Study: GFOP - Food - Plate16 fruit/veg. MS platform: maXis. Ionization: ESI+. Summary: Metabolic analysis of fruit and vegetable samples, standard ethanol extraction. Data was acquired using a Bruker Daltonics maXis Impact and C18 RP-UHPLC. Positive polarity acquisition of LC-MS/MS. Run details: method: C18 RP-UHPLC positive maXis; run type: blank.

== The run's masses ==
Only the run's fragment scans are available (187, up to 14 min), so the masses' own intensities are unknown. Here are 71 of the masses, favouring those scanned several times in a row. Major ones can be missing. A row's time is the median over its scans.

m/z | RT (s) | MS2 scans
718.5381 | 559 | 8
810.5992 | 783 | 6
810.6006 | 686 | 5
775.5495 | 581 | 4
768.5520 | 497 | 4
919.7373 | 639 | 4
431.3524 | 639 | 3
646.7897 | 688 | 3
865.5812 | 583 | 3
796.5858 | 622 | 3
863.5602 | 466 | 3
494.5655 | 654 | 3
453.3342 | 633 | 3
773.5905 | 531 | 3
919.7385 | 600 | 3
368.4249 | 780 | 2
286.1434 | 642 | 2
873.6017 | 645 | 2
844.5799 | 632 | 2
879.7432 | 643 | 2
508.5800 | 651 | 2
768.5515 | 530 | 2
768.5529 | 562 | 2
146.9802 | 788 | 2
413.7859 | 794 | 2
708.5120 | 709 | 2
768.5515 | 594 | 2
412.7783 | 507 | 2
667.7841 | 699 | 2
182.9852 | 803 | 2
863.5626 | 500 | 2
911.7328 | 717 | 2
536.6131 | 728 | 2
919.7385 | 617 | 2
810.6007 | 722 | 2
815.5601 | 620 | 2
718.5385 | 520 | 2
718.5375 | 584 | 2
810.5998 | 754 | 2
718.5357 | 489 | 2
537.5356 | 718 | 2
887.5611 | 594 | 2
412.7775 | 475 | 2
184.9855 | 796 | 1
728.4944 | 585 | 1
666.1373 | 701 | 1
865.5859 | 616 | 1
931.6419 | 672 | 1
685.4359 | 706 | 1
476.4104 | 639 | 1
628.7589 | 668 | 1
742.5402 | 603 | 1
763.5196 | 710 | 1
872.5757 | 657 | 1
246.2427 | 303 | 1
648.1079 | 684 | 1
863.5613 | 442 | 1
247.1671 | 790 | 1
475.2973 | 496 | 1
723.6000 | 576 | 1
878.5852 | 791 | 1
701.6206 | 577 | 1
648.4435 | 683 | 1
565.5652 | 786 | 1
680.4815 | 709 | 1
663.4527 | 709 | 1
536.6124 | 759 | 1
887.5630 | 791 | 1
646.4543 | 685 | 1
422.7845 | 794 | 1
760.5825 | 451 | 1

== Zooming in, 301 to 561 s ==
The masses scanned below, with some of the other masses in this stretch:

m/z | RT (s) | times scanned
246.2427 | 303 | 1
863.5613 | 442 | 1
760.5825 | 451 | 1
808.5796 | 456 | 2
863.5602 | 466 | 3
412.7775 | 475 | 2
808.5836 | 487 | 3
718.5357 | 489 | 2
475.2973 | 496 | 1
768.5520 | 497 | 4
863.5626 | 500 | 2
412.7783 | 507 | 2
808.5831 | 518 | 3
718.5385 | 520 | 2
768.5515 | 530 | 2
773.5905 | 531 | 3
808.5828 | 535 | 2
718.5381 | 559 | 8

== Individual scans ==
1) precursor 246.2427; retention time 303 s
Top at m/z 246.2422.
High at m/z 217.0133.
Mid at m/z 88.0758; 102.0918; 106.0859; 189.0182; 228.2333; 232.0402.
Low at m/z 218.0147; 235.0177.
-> Ion formula C14H32NO2+; adduct and structure open.

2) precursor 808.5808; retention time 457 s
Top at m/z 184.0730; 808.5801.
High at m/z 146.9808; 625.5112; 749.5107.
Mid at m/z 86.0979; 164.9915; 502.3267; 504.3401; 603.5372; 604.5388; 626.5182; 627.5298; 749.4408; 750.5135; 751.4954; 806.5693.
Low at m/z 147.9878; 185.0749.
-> Best ion formula, uncertain: C44H84NNaO8P+. This ion alone may not settle the call. (p = 0.71).
Annotated peaks:
m/z 808.5801 C44H84NNaO8P+ precursor
m/z 749.5107 C41H75NaO8P+ (C3H9N lost)
m/z 627.5298 C39H72NaO4+
m/z 504.3401 C24H52NNaO6P+
m/z 164.9915 C2H7NaO5P+
m/z 146.9808 C2H5NaO4P+

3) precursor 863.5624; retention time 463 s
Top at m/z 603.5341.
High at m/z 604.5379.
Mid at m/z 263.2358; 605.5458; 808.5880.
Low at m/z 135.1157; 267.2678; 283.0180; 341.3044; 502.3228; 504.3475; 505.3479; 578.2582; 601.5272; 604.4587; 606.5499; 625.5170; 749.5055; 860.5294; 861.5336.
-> C45H84O13P+; most likely C45H83O13P as [M+H]+. No structure assigned. (p = 0.97). Likely class: Glycerophospholipids.
Annotated peaks:
m/z 603.5341 C39H71O4+
m/z 341.3044 C21H41O3+
m/z 263.2358 C18H31O+

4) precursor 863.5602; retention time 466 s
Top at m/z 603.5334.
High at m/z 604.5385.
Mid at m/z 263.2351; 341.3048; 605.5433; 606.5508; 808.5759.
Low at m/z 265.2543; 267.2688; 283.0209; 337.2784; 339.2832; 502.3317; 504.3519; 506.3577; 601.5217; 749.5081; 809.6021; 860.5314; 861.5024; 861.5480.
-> C45H84O13P+; most likely C45H83O13P as [M+H]+. No structure assigned. (p = 0.96). Likely class: Glycerophospholipids.
Annotated peaks:
m/z 603.5334 C39H71O4+
m/z 341.3048 C21H41O3+
m/z 283.0209 C8H12O9P+

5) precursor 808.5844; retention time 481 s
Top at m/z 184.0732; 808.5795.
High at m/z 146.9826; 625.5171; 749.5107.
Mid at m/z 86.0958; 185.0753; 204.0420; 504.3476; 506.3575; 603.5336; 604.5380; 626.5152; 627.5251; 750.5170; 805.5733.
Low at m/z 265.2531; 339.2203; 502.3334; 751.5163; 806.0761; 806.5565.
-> Ion formula C44H84NNaO8P+; adduct and structure open. (p = 0.91). Likely class: Glycerophospholipids. This ion alone may not settle the call.
Annotated peaks:
m/z 808.5795 C44H84NNaO8P+ precursor
m/z 749.5107 C41H75NaO8P+ (C3H9N lost)
m/z 146.9826 C2H5NaO4P+
m/z 86.0958 C5H12N+

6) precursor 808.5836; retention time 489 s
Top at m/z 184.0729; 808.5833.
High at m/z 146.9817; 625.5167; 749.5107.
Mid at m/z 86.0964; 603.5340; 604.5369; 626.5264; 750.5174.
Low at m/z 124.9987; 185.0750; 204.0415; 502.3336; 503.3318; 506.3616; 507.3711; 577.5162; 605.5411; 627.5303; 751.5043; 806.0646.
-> Best ion formula, uncertain: C44H84NNaO8P+. (p = 0.90). Likely class: Glycerophospholipids. This ion alone may not settle the call.
Annotated peaks:
m/z 808.5833 C44H84NNaO8P+ precursor
m/z 750.5174 C41H76NaO8P+•
m/z 749.5107 C41H75NaO8P+ (C3H9N lost)
m/z 506.3616 C26H53NO6P+
m/z 146.9817 C2H5NaO4P+
m/z 86.0964 C5H12N+

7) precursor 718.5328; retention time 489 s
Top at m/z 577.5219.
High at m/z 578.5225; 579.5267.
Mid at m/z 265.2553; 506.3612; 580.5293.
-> Ion formula C39H77NO8P+; adduct and structure open. (p = 1.00). Likely class: Glycerophospholipids.
Annotated peaks:
m/z 577.5219 C37H69O4+
m/z 506.3612 C26H53NO6P+

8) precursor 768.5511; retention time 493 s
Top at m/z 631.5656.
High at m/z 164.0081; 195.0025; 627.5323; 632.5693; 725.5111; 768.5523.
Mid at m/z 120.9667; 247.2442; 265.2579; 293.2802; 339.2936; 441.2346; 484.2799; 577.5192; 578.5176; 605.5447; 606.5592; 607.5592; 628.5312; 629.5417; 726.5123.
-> C41H80NNaO8P+; most likely C41H80NO8P as [M+Na]+. No structure assigned. (p = 0.92). Likely class: Glycerophospholipids.
Annotated peaks:
m/z 768.5523 C41H80NNaO8P+ precursor
m/z 725.5111 C39H75NaO8P+ (C2H5N lost)
m/z 628.5312 C40H70NO4+
m/z 627.5323 C39H72NaO4+
m/z 484.2799 C23H44NNaO6P+
m/z 293.2802 C18H38NaO+
m/z 195.0025 C3H9NaO6P+
m/z 164.0081 C2H8NNaO4P+

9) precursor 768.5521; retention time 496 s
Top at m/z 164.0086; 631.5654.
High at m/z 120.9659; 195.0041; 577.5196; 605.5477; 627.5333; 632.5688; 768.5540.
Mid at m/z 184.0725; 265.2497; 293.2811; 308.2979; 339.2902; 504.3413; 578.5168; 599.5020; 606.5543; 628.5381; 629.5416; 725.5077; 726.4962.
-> Ion formula C41H80NNaO8P+; adduct and structure open. (p = 0.93). Likely class: Glycerophospholipids.
Annotated peaks:
m/z 768.5540 C41H80NNaO8P+ precursor
m/z 725.5077 C39H75NaO8P+ (C2H5N lost)
m/z 631.5654 C39H76NaO4+
m/z 627.5333 C39H72NaO4+
m/z 577.5196 C37H69O4+
m/z 504.3413 C24H52NNaO6P+
m/z 339.2902 C21H39O3+
m/z 293.2811 C18H38NaO+
m/z 265.2497 C16H34NaO+
m/z 164.0086 C2H8NNaO4P+

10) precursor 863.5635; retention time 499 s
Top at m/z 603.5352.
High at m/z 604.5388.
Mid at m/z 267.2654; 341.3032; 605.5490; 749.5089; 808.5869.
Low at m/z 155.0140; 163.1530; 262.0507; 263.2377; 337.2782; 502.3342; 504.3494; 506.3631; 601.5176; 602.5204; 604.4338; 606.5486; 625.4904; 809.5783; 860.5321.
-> C45H84O13P+; most likely C45H83O13P as [M+H]+. No structure assigned. (p = 0.95). Likely class: Glycerophospholipids.
Annotated peaks:
m/z 749.5089 C43H74O8P+
m/z 605.5490 C39H73O4+
m/z 603.5352 C39H71O4+
m/z 341.3032 C21H41O3+
m/z 263.2377 C18H31O+

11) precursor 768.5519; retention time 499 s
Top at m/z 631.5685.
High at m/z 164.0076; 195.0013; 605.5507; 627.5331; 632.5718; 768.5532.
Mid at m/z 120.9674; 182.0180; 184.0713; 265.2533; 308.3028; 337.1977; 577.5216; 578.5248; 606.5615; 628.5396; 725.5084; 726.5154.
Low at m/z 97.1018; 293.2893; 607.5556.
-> Ion formula C41H80NNaO8P+; adduct and structure open. (p = 0.93). Likely class: Glycerophospholipids.
Annotated peaks:
m/z 768.5532 C41H80NNaO8P+ precursor
m/z 725.5084 C39H75NaO8P+ (C2H5N lost)
m/z 627.5331 C39H72NaO4+
m/z 606.5615 C35H77NO4P+
m/z 337.1977 C17H30NaO5+
m/z 265.2533 C18H33O+
m/z 182.0180 C2H10NNaO5P+
m/z 164.0076 C2H8NNaO4P+
m/z 97.1018 C7H13+

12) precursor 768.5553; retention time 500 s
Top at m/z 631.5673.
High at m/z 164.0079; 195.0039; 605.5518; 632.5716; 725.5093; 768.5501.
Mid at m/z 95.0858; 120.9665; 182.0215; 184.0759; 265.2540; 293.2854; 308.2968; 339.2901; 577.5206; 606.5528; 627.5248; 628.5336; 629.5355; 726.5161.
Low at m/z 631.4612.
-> C41H80NNaO8P+; most likely C41H80NO8P as [M+Na]+. No structure assigned. (p = 0.93). Likely class: Glycerophospholipids.
Annotated peaks:
m/z 768.5501 C41H80NNaO8P+ precursor
m/z 725.5093 C39H75NaO8P+ (C2H5N lost)
m/z 605.5518 C39H73O4+
m/z 577.5206 C37H69O4+
m/z 339.2901 C21H39O3+
m/z 164.0079 C2H8NNaO4P+
m/z 95.0858 C7H11+

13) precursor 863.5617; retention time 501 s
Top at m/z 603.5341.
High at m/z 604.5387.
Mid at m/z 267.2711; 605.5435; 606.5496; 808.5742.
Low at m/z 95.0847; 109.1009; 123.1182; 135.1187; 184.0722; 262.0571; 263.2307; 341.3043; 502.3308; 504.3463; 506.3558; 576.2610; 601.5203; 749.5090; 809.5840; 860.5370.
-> C45H84O13P+; most likely C45H83O13P as [M+H]+. No structure assigned. (p = 0.95). Likely class: Glycerophospholipids.
Annotated peaks:
m/z 603.5341 C39H71O4+

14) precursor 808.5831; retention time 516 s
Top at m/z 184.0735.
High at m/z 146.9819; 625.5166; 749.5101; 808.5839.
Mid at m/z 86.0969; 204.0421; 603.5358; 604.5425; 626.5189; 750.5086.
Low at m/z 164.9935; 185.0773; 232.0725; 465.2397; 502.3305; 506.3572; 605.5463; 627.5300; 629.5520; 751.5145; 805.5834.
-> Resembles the [M+Na]+ spectrum of PC 36:1 (m/z 810.5983); the precursor differs by -H2. That gives C44H84NO8P ([M+Na]+). The formula is firmer than the structure.
Annotated peaks:
m/z 749.5101 C41H75NaO8P+ (C3H9N lost)
m/z 603.5358 C39H71O4+
m/z 146.9819 C2H5NaO4P+

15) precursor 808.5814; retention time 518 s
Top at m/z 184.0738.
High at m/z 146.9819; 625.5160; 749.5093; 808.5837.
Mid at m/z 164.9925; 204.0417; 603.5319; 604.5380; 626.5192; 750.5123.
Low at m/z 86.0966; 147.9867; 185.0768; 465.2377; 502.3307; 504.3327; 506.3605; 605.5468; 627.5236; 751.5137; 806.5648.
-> Best ion formula, uncertain: C44H84NNaO8P+. (p = 0.81). Likely class: Glycerophospholipids. This scan alone may not settle the call.
Annotated peaks:
m/z 808.5837 C44H84NNaO8P+ precursor
m/z 750.5123 C41H76NaO8P+•
m/z 749.5093 C41H75NaO8P+ (C3H9N lost)
m/z 164.9925 C2H7NaO5P+
m/z 146.9819 C2H5NaO4P+
m/z 86.0966 C5H12N+

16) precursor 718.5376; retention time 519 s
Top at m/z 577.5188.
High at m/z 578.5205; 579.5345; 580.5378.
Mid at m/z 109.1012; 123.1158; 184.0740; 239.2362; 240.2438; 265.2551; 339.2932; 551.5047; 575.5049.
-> Ion formula C39H77NO8P+; adduct and structure open. (p = 1.00). Likely class: Glycerophospholipids.
Annotated peaks:
m/z 579.5345 C37H71O4+
m/z 577.5188 C37H69O4+
m/z 575.5049 C37H67O4+
m/z 551.5047 C35H67O4+
m/z 239.2362 C16H31O+
m/z 123.1158 C9H15+
m/z 109.1012 C8H13+

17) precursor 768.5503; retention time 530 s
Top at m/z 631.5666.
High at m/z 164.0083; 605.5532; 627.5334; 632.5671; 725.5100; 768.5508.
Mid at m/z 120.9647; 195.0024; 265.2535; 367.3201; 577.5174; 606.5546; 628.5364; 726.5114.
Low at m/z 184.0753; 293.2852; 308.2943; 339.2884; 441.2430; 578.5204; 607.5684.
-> C41H80NNaO8P+; most likely C41H80NO8P as [M+Na]+. No structure assigned. (p = 0.92). Likely class: Glycerophospholipids.
Annotated peaks:
m/z 768.5508 C41H80NNaO8P+ precursor
m/z 725.5100 C39H75NaO8P+ (C2H5N lost)
m/z 627.5334 C39H72NaO4+
m/z 607.5684 C39H75O4+
m/z 605.5532 C39H73O4+
m/z 308.2943 C20H38NO+
m/z 293.2852 C20H37O+
m/z 265.2535 C18H33O+
m/z 195.0024 C3H9NaO6P+
m/z 164.0083 C2H8NNaO4P+

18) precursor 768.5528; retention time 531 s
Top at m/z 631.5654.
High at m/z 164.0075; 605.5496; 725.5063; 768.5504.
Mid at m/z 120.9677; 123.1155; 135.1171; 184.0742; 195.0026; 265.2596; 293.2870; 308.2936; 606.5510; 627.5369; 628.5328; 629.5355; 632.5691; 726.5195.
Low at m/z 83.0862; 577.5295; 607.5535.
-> Ion formula C41H80NNaO8P+; adduct and structure open. (p = 0.93).
Annotated peaks:
m/z 768.5504 C41H80NNaO8P+ precursor
m/z 725.5063 C39H75NaO8P+ (C2H5N lost)
m/z 195.0026 C3H9NaO6P+
m/z 164.0075 C2H8NNaO4P+
m/z 135.1171 C10H15+
m/z 120.9677 C2H2O4P+
m/z 83.0862 C6H11+

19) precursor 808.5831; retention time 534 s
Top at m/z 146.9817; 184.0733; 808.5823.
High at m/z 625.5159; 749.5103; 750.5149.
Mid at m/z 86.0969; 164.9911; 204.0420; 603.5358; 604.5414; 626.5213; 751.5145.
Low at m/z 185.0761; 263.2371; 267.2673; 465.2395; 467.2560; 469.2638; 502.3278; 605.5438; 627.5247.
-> Best ion formula, uncertain: C44H84NNaO8P+. This scan alone may not settle the call. (p = 0.72).
Annotated peaks:
m/z 808.5823 C44H84NNaO8P+ precursor
m/z 749.5103 C41H75NaO8P+ (C3H9N lost)
m/z 603.5358 C39H71O4+
m/z 465.2395 C23H39NaO6P+
m/z 146.9817 C2H5NaO4P+
m/z 86.0969 C5H12N+

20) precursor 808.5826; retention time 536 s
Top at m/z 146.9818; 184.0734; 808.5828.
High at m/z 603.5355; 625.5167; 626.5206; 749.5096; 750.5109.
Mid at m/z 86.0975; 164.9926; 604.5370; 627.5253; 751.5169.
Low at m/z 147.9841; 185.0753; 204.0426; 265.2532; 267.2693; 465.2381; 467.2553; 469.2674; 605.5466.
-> Best ion formula, uncertain: C44H84NNaO8P+. This scan alone may not settle the call. (p = 0.67).
Annotated peaks:
m/z 808.5828 C44H84NNaO8P+ precursor
m/z 749.5096 C41H75NaO8P+ (C3H9N lost)
m/z 603.5355 C39H71O4+
m/z 465.2381 C23H39NaO6P+
m/z 164.9926 C2H7NaO5P+
m/z 146.9818 C2H5NaO4P+

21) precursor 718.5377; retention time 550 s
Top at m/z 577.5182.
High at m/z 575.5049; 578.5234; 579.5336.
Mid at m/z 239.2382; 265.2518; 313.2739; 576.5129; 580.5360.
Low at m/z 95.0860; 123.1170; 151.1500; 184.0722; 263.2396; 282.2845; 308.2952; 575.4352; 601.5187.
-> phosphatidylethanolamine; PE 34:1; C39H76NO8P; [M+H]+.
Annotated peaks:
m/z 579.5336 C37H71O4+
m/z 577.5182 C37H69O4+
m/z 576.5129 C33H71NO4P+
m/z 575.5049 C37H67O4+
m/z 313.2739 C19H37O3+
m/z 308.2952 C20H38NO+
m/z 265.2518 C18H33O+

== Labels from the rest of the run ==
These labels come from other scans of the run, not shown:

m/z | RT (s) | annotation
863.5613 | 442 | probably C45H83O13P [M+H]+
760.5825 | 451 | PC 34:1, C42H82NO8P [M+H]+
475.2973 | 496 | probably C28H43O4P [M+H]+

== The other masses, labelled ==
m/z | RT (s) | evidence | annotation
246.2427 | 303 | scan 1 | probably C14H32NO2+
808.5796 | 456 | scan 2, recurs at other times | tentatively C44H84NNaO8P+ (perhaps background, or a peak's tail)
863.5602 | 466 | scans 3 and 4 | probably C45H83O13P [M+H]+
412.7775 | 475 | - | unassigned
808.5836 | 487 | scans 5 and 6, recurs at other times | probably C44H84NNaO8P+ (perhaps background, or a peak's tail)
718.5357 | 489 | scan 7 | C39H77NO8P+
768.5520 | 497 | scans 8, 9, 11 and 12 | probably C41H80NO8P [M+Na]+
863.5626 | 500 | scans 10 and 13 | probably C45H83O13P [M+H]+
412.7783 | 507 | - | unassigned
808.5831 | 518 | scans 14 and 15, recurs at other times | probably C44H84NO8P [M+Na]+ (perhaps background, or a peak's tail)
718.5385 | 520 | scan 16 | C39H77NO8P+
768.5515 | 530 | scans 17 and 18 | probably C41H80NO8P [M+Na]+
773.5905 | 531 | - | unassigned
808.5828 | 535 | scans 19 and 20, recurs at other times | tentatively C44H84NNaO8P+ (perhaps background, or a peak's tail)
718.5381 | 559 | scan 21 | PE 34:1, C39H76NO8P [M+H]+